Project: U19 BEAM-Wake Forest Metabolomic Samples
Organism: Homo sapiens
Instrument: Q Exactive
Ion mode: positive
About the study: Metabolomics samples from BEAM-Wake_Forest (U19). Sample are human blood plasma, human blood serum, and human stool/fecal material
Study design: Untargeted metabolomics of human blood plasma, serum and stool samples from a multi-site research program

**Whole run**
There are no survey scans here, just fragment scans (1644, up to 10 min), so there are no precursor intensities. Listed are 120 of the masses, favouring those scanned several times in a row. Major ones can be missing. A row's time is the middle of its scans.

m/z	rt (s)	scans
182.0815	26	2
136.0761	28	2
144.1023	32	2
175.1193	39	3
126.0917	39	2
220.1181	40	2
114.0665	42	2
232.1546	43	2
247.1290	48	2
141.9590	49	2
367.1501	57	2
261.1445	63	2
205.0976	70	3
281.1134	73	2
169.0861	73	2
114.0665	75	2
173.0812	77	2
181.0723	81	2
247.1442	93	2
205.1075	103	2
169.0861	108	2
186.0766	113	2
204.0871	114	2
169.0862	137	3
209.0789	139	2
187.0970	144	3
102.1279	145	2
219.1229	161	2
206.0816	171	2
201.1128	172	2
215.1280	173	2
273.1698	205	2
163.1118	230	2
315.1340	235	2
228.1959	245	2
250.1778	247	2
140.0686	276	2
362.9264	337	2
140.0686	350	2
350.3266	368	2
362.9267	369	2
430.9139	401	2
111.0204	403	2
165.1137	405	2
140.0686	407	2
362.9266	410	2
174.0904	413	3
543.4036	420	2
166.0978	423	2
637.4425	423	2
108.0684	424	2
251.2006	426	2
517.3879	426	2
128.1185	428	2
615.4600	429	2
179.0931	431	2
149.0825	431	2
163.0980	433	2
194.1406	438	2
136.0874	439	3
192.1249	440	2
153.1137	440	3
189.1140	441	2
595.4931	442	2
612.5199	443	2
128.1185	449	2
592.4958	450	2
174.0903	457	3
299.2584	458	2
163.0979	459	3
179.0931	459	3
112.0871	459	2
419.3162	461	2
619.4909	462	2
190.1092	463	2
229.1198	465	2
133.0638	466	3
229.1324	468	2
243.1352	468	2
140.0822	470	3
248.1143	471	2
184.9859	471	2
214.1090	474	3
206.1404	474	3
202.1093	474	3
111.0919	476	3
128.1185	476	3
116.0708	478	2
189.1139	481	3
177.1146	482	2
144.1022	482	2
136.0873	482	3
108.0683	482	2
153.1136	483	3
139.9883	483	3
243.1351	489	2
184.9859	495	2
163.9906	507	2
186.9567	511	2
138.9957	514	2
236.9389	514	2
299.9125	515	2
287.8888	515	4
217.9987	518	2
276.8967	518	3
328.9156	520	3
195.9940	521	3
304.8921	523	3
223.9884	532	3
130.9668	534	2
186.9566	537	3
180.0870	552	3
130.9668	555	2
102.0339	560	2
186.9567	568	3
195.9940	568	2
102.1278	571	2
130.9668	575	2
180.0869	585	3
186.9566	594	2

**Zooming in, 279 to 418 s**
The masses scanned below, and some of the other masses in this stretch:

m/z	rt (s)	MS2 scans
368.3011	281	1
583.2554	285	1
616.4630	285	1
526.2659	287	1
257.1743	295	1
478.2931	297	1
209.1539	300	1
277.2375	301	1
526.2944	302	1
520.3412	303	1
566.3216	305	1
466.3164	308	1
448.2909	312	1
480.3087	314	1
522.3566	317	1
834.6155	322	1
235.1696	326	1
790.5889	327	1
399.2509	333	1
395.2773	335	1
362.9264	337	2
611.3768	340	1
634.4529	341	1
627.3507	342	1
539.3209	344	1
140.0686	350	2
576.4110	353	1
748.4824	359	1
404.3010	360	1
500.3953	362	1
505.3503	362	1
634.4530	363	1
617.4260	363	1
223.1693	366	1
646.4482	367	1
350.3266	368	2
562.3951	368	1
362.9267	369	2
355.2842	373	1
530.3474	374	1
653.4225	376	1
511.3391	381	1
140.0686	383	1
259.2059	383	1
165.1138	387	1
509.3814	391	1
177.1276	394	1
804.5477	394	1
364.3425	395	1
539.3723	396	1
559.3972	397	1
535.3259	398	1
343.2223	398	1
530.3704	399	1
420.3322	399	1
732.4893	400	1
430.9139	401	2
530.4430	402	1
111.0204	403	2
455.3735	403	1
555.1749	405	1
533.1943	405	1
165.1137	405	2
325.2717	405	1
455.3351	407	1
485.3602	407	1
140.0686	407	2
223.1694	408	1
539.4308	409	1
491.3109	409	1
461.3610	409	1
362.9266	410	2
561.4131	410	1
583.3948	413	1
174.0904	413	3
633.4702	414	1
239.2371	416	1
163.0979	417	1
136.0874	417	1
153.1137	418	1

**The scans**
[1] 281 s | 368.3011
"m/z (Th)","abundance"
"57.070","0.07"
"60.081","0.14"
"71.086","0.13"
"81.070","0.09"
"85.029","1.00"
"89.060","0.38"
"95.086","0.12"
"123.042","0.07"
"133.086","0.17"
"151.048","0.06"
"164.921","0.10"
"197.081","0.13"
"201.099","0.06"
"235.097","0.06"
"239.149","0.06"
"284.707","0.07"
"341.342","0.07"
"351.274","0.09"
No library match. Formula: undetermined. Small ions: 133.086 C6H13O3+, 95.086 C7H11+, 89.060 C4H9O2+, 85.029 C4H5O2+, 81.070 C6H9+, 71.086 C5H11+, 60.081 C3H10N+, 57.070 C4H9+.

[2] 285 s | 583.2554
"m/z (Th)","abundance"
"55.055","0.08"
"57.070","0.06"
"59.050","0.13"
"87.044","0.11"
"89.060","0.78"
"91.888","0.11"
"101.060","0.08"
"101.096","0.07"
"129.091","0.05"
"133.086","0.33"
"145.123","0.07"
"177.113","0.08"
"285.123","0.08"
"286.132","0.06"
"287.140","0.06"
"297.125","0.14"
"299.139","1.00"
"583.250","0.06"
Ion C33H35N4O6+, likely [M+H]+ of C33H34N4O6; structure open. Class: Tetrapyrroles and derivatives.
Peak formulas, by exact mass:
55.055: C4H7+
57.070: C4H9+
59.050: C3H7O+
87.044: C4H7O2+
101.060: C5H9O2+
101.096: C6H13O+
129.091: C7H13O2+
145.123: C8H17O2+
285.123: C16H17N2O3+
287.140: C16H19N2O3+
297.125: C17H17N2O3+
299.139: C17H19N2O3+
583.250: C33H35N4O6+ precursor

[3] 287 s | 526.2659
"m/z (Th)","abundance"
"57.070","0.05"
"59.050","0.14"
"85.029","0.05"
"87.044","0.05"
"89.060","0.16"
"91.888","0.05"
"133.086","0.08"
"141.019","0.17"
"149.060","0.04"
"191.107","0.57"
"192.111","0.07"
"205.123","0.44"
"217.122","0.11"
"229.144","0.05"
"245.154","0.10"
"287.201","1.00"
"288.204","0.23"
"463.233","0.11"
Tentative composition C26H40NO10+.
Peak formulas, by exact mass:
57.070: C4H9+
59.050: C3H7O+
85.029: C4H5O2+
87.044: C4H7O2+
89.060: C4H9O2+
133.086: C6H13O3+
141.019: C6H5O4+
149.060: C9H9O2+
191.107: C12H15O2+
205.123: C13H17O2+
217.122: C14H17O2+
229.144: C12H21O4+
245.154: C16H21O2+
287.201: C19H27O2+
463.233: C25H35O8+ loss of CH5NO2

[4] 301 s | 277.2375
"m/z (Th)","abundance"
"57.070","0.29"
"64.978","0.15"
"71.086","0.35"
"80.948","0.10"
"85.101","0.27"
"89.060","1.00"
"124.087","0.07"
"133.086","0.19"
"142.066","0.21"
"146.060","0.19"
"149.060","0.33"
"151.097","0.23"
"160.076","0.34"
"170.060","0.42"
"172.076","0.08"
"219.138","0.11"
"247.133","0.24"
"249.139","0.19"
Ion C15H33O4+, likely [M+H]+ of C15H32O4; structure open. Class: Organooxygen compounds.
Peak formulas, by exact mass:
57.070: C4H9+
71.086: C5H11+
85.101: C6H13+ loss of C9H20O4
151.097: C6H15O4+ loss of C9H18
Possible structures for C15H32O4 [M+H]+ (probability):
2-[2-(2-nonoxyethoxy)ethoxy]ethanol, CCCCCCCCCOCCOCCOCCO (0.43)
none of these (0.57)

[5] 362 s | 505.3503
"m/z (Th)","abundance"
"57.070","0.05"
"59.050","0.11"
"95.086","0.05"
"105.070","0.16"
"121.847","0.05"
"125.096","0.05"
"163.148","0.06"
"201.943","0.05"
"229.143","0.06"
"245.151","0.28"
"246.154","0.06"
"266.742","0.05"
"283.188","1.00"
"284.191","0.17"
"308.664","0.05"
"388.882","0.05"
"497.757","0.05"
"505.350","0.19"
Ion C28H50NaO6+, likely [M+Na]+ of C28H50O6; structure open. This ion alone may not settle the call.
Peak formulas, by exact mass:
57.070: C4H9+
59.050: C3H7O+
95.086: C7H11+
105.070: C8H9+
125.096: C8H13O+
163.148: C12H19+
245.151: C14H22NaO2+
283.188: C14H28NaO4+
505.350: C28H50NaO6+ precursor

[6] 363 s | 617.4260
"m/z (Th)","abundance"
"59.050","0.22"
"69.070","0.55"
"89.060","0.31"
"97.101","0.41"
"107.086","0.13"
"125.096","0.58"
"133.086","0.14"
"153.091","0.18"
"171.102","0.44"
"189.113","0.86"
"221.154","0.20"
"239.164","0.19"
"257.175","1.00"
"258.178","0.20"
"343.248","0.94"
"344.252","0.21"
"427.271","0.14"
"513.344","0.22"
Ion C33H61O10+, likely [M+H]+ of C33H60O10; structure open.
Peak formulas, by exact mass:
59.050: C3H7O+
69.070: C5H9+
89.060: C4H9O2+
97.101: C7H13+
107.086: C8H11+
125.096: C8H13O+
133.086: C6H13O3+
153.091: C9H13O2+
171.102: C9H15O3+
189.113: C9H17O4+
221.154: C14H21O2+
239.164: C14H23O3+
257.175: C14H25O4+
343.248: C19H35O5+
427.271: C23H39O7+ loss of C10H22O3
513.344: C28H49O8+ loss of C5H12O2

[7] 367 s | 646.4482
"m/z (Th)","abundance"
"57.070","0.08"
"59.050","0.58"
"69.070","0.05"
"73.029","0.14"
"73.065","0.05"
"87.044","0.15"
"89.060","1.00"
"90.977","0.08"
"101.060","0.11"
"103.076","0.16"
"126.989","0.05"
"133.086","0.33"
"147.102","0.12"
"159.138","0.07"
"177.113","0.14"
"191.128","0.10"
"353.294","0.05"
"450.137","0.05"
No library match. Formula: undetermined. Small ions: 159.138 C9H19O2+, 147.102 C7H15O3+, 133.086 C6H13O3+, 103.076 C5H11O2+, 101.060 C5H9O2+, 89.060 C4H9O2+, 87.044 C4H7O2+, 73.065 C4H9O+, 73.029 C3H5O2+, 69.070 C5H9+, 59.050 C3H7O+, 57.070 C4H9+.

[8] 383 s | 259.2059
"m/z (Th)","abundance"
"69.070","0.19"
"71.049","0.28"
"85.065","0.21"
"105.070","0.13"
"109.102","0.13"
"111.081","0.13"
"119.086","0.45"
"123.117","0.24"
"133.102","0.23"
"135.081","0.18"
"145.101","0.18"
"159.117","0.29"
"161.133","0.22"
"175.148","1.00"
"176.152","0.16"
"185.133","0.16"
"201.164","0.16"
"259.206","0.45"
The ion is C18H27O+. Class: Prenol lipids.
Peak formulas, by exact mass:
69.070: C5H9+ loss of C13H18O
71.049: C4H7O+ loss of C14H20
85.065: C5H9O+ loss of C13H18
105.070: C8H9+ loss of C10H18O
109.102: C8H13+ loss of C10H14O
111.081: C7H11O+ loss of C11H16
119.086: C9H11+ loss of C9H16O
123.117: C9H15+ loss of C9H12O
133.102: C10H13+ loss of C8H14O
135.081: C9H11O+ loss of C9H16
145.101: C11H13+ loss of C7H14O
159.117: C12H15+ loss of C6H12O
161.133: C12H17+ loss of C6H10O
175.148: C13H19+ loss of C5H8O
185.133: C14H17+ loss of C4H10O
201.164: C15H21+ loss of C3H6O
259.206: C18H27O+ precursor

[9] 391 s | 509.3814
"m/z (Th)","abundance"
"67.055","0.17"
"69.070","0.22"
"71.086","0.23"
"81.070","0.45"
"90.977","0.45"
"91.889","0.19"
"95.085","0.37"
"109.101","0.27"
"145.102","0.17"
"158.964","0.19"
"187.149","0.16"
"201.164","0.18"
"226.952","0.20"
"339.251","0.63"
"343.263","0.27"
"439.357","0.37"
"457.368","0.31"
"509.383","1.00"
Ion C28H54NaO6+, likely [M+Na]+ of C28H54O6; structure open. Class: Fatty Acyls. This ion alone may not settle the call.
Peak formulas, by exact mass:
67.055: C5H7+
69.070: C5H9+
71.086: C5H11+
81.070: C6H9+
95.085: C7H11+
109.101: C8H13+
145.102: C11H13+
187.149: C14H19+
201.164: C15H21+
339.251: C18H36NaO4+ loss of C10H18O2
509.383: C28H54NaO6+ precursor

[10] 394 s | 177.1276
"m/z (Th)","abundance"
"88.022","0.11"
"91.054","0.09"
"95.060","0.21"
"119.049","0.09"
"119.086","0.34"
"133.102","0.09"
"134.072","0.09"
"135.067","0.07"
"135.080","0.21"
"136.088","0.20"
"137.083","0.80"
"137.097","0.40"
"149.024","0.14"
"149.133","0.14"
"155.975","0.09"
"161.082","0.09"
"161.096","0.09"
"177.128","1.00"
The ion is C12H17O+. A better scan would help confirm this.
Peak formulas, by exact mass:
91.054: C7H7+ loss of C5H10O
119.049: C8H7O+ loss of C4H10
119.086: C9H11+ loss of C3H6O
133.102: C10H13+ loss of C2H4O
135.080: C9H11O+ loss of C3H6
136.088: C9H12O+•
137.097: C9H13O+ loss of C3H4
149.133: C11H17+ loss of CO
161.096: C11H13O+ loss of CH4
177.128: C12H17O+ precursor

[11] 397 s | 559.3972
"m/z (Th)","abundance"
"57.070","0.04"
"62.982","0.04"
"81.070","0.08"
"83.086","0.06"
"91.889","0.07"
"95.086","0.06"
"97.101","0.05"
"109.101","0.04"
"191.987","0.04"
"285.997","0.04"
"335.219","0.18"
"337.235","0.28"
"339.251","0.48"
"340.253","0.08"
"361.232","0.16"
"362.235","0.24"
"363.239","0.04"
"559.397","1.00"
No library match. Formula: undetermined. Small ions: 109.101 C8H13+, 97.101 C7H13+, 95.086 C7H11+, 83.086 C6H11+, 81.070 C6H9+, 57.070 C4H9+.

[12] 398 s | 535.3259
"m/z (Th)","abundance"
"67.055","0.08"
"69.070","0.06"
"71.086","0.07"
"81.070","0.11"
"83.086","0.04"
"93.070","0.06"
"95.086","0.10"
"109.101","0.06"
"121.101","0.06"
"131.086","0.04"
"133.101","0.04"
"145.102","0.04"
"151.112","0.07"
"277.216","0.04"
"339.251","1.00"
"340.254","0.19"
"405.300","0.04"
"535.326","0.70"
Reads as siloxane background ion. A better scan would help confirm this.

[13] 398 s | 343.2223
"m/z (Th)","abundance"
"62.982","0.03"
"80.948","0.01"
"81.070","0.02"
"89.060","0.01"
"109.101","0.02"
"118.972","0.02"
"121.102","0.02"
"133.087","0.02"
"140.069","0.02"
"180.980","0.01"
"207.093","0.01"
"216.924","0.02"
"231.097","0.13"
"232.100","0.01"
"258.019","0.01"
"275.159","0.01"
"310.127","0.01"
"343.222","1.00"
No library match. Formula: undetermined. Losses from the precursor: C5H8 to 275.159. Small ions: 133.087 C6H13O3+, 121.102 C9H13+, 109.101 C8H13+, 89.060 C4H9O2+, 81.070 C6H9+.

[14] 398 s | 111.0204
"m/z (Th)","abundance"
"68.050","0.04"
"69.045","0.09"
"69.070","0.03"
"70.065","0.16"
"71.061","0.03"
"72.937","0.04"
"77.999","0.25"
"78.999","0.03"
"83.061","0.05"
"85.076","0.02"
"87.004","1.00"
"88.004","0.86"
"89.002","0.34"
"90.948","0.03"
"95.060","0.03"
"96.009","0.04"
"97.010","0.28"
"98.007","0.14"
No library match. Formula: undetermined.

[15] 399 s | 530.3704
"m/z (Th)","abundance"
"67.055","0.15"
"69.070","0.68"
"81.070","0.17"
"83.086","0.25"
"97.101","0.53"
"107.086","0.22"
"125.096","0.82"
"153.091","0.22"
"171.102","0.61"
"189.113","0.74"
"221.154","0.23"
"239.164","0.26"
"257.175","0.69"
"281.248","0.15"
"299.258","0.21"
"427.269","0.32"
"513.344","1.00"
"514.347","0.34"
Tentative composition C28H52NO8+.
Peak formulas, by exact mass:
67.055: C5H7+
69.070: C5H9+
81.070: C6H9+
83.086: C6H11+
97.101: C7H13+
107.086: C8H11+
125.096: C8H13O+
153.091: C9H13O2+
171.102: C9H15O3+
189.113: C9H17O4+
221.154: C14H21O2+
239.164: C14H23O3+
257.175: C14H25O4+
281.248: C18H33O2+
299.258: C18H35O3+
427.269: C23H39O7+ loss of C5H13NO
513.344: C28H49O8+ loss of NH3

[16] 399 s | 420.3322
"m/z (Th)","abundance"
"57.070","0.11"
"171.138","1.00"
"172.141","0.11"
[M+NH4]+ of C22H42O6, probably Triethylene glycol bis(2-ethylhexanoate), CCCCC(CC)C(=O)OCCOCCOCCOC(=O)C(CC)CCCC.
Peak formulas, by exact mass:
57.070: C4H9+
171.138: C10H19O2+
Possible structures for C22H42O6 [M+NH4]+ (probability):
Triethylene glycol bis(2-ethylhexanoate), CCCCC(CC)C(=O)OCCOCCOCCOC(=O)C(CC)CCCC (0.86)
none of these (0.14)

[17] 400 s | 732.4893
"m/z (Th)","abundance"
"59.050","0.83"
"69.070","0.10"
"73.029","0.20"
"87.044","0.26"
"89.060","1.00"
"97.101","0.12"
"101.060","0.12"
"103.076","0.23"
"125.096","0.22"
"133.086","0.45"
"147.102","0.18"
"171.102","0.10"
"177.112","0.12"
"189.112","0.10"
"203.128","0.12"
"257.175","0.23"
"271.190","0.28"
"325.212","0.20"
Ion C38H70NO12+, likely [M+NH4]+ of C38H66O12; structure open.
Peak formulas, by exact mass:
59.050: C3H7O+
69.070: C5H9+
73.029: C3H5O2+
87.044: C4H7O2+
89.060: C4H9O2+
97.101: C7H13+
101.060: C5H9O2+
103.076: C5H11O2+
125.096: C8H13O+
133.086: C6H13O3+
147.102: C7H15O3+
171.102: C9H15O3+
177.112: C8H17O4+
189.112: C9H17O4+
203.128: C10H19O4+
257.175: C14H25O4+
271.190: C15H27O4+

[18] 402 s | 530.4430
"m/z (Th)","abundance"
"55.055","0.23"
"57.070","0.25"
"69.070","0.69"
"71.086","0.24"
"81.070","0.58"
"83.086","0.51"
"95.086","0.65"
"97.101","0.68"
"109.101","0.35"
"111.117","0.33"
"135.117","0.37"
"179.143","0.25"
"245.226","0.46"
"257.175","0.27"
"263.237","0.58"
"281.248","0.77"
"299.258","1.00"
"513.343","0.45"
Ion C30H60NO6+, likely [M+NH4]+ of C30H56O6; structure open. A better scan would help confirm this.
Peak formulas, by exact mass:
55.055: C4H7+
57.070: C4H9+
69.070: C5H9+
71.086: C5H11+
81.070: C6H9+
83.086: C6H11+
95.086: C7H11+
97.101: C7H13+
109.101: C8H13+
111.117: C8H15+
135.117: C10H15+
179.143: C12H19O+
245.226: C18H29+
257.175: C14H25O4+
263.237: C18H31O+
281.248: C18H33O2+
299.258: C18H35O3+

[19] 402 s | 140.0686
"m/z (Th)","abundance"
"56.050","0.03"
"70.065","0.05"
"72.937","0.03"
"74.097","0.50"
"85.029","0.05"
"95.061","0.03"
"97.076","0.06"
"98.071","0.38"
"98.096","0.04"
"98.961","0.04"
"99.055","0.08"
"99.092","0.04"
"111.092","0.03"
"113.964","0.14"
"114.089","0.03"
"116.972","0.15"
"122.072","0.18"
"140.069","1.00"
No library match. Formula: undetermined. Small ions: 99.055 C4H7N2O+, 98.071 C4H8N3+, 95.061 C5H7N2+, 70.065 C4H8N+, 56.050 C3H6N+.

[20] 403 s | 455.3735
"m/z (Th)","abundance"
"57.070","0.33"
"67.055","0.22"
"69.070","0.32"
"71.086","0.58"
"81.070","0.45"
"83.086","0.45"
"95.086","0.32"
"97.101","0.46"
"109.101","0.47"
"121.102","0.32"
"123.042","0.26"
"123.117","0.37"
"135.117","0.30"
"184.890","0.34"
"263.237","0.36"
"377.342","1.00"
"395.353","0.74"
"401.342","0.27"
Tentative composition C27H51O5+. The call may need more than this one scan.
Peak formulas, by exact mass:
57.070: C4H9+
67.055: C5H7+
69.070: C5H9+
71.086: C5H11+
81.070: C6H9+
83.086: C6H11+
95.086: C7H11+
97.101: C7H13+
109.101: C8H13+
121.102: C9H13+
123.117: C9H15+
135.117: C10H15+
263.237: C18H31O+ loss of C9H20O4
377.342: C25H45O2+ loss of C2H6O3
395.353: C25H47O3+ loss of C2H4O2
401.342: C27H45O2+ loss of 3 H2O

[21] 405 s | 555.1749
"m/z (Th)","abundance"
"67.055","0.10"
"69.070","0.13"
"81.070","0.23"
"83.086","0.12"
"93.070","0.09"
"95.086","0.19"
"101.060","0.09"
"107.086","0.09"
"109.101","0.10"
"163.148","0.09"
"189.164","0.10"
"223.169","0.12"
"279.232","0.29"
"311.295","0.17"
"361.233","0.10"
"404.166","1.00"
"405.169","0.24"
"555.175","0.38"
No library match. Formula: undetermined. Small ions: 163.148 C12H19+, 109.101 C8H13+, 107.086 C8H11+, 101.060 C5H9O2+, 95.086 C7H11+, 93.070 C7H9+, 83.086 C6H11+, 81.070 C6H9+, 69.070 C5H9+, 67.055 C5H7+.

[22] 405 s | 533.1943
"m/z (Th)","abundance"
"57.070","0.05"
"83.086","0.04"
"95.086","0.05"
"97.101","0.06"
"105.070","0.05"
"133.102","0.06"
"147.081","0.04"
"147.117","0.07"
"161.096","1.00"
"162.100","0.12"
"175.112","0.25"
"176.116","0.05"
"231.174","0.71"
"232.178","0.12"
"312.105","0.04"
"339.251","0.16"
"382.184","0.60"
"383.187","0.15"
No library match. Formula: undetermined. Small ions: 147.117 C11H15+, 133.102 C10H13+, 105.070 C8H9+, 97.101 C7H13+.

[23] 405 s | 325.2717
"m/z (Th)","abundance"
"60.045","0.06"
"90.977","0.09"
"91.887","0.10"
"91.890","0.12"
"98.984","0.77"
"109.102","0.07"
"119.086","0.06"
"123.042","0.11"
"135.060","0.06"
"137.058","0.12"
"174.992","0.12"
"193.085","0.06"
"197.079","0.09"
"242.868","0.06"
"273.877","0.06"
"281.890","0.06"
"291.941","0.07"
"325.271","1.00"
The ion is C18H38NaO3+. This ion alone may not settle the call.

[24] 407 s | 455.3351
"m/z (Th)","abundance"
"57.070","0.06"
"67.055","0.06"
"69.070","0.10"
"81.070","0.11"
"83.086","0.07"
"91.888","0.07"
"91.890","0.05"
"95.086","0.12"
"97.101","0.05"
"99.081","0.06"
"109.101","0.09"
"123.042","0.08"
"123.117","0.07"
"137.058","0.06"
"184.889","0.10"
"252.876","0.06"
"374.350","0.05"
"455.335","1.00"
Tentative composition C24H48NaO6+. A better scan would help confirm this.
Peak formulas, by exact mass:
57.070: C4H9+
67.055: C5H7+
69.070: C5H9+
81.070: C6H9+
83.086: C6H11+
95.086: C7H11+
97.101: C7H13+
99.081: C6H11O+
109.101: C8H13+
123.042: C5H8NaO2+
123.117: C9H15+
137.058: C6H10NaO2+
455.335: C24H48NaO6+ precursor

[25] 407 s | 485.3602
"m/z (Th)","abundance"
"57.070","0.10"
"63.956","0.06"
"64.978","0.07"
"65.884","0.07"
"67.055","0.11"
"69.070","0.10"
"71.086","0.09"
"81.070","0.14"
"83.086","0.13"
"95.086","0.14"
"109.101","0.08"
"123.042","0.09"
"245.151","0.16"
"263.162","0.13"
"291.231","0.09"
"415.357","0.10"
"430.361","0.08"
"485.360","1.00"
Tentatively Cc1c(C)c2c(c(C)c1O)CCC(C)(CCCC(C)CCCC(C)(O)CCCC(C)(C)O)O2 or a related isomer (C29H50O4, [M+Na]+). This ion alone may not settle the call.
Peak formulas, by exact mass:
57.070: C4H9+
67.055: C5H7+
69.070: C5H9+
71.086: C5H11+
81.070: C6H9+
83.086: C6H11+
95.086: C7H11+
109.101: C8H13+
123.042: C5H8NaO2+
245.151: C14H22NaO2+
263.162: C14H24NaO3+
291.231: C17H32NaO2+ loss of C12H18O2
415.357: C28H47O2+ loss of CH3NaO2
485.360: C29H50NaO4+ precursor

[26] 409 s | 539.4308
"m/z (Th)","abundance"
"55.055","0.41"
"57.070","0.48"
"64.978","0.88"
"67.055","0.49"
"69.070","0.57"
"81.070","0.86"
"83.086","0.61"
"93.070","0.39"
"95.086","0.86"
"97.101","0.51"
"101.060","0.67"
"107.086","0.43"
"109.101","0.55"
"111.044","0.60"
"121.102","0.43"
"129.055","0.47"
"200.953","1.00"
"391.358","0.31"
Tentative composition C32H59O6+. This ion alone may not settle the call.
Peak formulas, by exact mass:
55.055: C4H7+
57.070: C4H9+
67.055: C5H7+
69.070: C5H9+
81.070: C6H9+
83.086: C6H11+
93.070: C7H9+
95.086: C7H11+
97.101: C7H13+
101.060: C5H9O2+
107.086: C8H11+
109.101: C8H13+
111.044: C6H7O2+
121.102: C9H13+
129.055: C6H9O3+
391.358: C26H47O2+ loss of C6H12O4

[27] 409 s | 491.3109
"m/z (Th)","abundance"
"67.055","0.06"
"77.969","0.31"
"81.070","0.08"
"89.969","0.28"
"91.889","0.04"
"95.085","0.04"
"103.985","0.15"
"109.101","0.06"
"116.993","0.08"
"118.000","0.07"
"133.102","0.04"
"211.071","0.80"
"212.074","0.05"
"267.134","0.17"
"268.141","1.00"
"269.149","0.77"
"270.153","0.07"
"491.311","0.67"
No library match. Formula: undetermined. Small ions: 109.101 C8H13+, 81.070 C6H9+, 67.055 C5H7+.

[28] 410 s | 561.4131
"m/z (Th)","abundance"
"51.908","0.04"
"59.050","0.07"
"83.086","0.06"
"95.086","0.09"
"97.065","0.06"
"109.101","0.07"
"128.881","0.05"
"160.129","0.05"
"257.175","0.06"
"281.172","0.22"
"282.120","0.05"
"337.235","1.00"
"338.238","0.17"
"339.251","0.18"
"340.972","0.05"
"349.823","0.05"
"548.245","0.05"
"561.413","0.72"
Tentative composition C32H58NaO6+. A better scan would help confirm this.
Peak formulas, by exact mass:
59.050: C3H7O+
83.086: C6H11+
95.086: C7H11+
97.065: C6H9O+
109.101: C8H13+
257.175: C14H25O4+
281.172: C14H26NaO4+
337.235: C18H34NaO4+
339.251: C18H36NaO4+
561.413: C32H58NaO6+ precursor

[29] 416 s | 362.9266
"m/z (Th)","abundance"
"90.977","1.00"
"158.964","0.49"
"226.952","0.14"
Reads as salt cluster ion.

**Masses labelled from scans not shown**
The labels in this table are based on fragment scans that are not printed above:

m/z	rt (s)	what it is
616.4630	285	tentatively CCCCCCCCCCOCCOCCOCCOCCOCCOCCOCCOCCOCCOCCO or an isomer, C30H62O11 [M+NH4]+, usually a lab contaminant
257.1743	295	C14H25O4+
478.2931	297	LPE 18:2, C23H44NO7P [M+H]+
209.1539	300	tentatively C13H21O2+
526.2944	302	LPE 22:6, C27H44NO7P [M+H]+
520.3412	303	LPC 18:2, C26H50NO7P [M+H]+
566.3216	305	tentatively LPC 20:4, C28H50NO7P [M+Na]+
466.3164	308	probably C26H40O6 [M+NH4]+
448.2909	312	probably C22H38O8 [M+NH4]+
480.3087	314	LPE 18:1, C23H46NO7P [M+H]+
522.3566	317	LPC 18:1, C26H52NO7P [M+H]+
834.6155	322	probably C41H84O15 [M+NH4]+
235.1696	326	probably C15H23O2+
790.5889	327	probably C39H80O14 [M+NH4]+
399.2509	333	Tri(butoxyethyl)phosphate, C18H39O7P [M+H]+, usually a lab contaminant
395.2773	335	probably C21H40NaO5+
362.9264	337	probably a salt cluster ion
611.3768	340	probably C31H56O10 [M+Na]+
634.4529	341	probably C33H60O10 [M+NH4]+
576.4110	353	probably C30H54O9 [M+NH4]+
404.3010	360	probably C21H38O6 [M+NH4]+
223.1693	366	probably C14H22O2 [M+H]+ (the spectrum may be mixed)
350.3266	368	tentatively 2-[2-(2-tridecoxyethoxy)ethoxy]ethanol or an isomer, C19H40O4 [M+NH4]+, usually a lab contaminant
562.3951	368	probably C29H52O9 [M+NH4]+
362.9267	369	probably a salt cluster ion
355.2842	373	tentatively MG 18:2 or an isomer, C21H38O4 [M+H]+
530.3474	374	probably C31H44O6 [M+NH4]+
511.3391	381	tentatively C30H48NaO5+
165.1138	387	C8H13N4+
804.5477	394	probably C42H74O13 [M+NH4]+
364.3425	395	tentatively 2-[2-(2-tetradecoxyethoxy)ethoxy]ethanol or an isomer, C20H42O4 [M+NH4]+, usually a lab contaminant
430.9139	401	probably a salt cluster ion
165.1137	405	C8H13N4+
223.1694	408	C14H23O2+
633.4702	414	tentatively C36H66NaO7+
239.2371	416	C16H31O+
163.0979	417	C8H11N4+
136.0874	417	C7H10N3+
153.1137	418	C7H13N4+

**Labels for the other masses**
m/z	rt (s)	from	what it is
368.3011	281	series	likely an ethoxylated polymer, in a series with steps of C2H4O
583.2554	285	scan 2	probably C33H34N4O6 [M+H]+
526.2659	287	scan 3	tentatively C26H40NO10+
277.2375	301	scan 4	probably C15H32O4 [M+H]+
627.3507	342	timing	probably [M+K]+ of the molecule that gives 611.3768 (C31H56O10)
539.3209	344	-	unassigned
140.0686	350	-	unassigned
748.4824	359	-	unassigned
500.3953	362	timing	probably [M+NH4]+ of the molecule that gives 505.3503 (C28H50O6)
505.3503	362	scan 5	probably C28H50O6 [M+Na]+
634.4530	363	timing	probably [M+NH4]+ of the molecule that gives 617.4260 (C33H60O10)
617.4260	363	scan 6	probably C33H60O10 [M+H]+
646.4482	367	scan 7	unassigned
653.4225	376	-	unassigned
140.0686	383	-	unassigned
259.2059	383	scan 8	C18H27O+
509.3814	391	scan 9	probably C28H54O6 [M+Na]+
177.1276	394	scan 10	probably C12H17O+
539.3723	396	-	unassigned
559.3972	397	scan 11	unassigned
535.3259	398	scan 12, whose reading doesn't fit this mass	unassigned
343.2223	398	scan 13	unassigned
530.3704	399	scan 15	tentatively C28H52NO8+
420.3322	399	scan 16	likely Triethylene glycol bis(2-ethylhexanoate), C22H42O6 [M+NH4]+, usually a lab contaminant
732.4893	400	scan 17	probably C38H66O12 [M+NH4]+
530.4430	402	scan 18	probably C30H56O6 [M+NH4]+
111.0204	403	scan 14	unassigned
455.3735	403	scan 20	tentatively C27H51O5+
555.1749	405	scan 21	unassigned
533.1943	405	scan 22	unassigned
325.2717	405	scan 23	probably C18H38NaO3+
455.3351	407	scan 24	tentatively C24H48NaO6+
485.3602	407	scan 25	tentatively Cc1c(C)c2c(c(C)c1O)CCC(C)(CCCC(C)CCCC(C)(O)CCCC(C)(C)O)O2 or an isomer, C29H50O4 [M+Na]+
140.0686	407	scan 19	unassigned
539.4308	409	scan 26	tentatively C32H59O6+
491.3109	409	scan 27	unassigned
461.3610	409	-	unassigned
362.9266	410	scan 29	probably a salt cluster ion
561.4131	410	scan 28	tentatively C32H58NaO6+
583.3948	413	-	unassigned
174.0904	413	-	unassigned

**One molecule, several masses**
- At 340 s, 2 masses probably come from one molecule, C31H56O10: 611.3768 [M+Na]+ and 627.3507 [M+K]+.
- At 362 s, 2 masses probably come from one molecule, C28H50O6: 505.3503 [M+Na]+ and 500.3953 [M+NH4]+.
- At 363 s, 2 masses probably come from one molecule, C33H60O10: 617.4260 [M+H]+ and 634.4530 [M+NH4]+.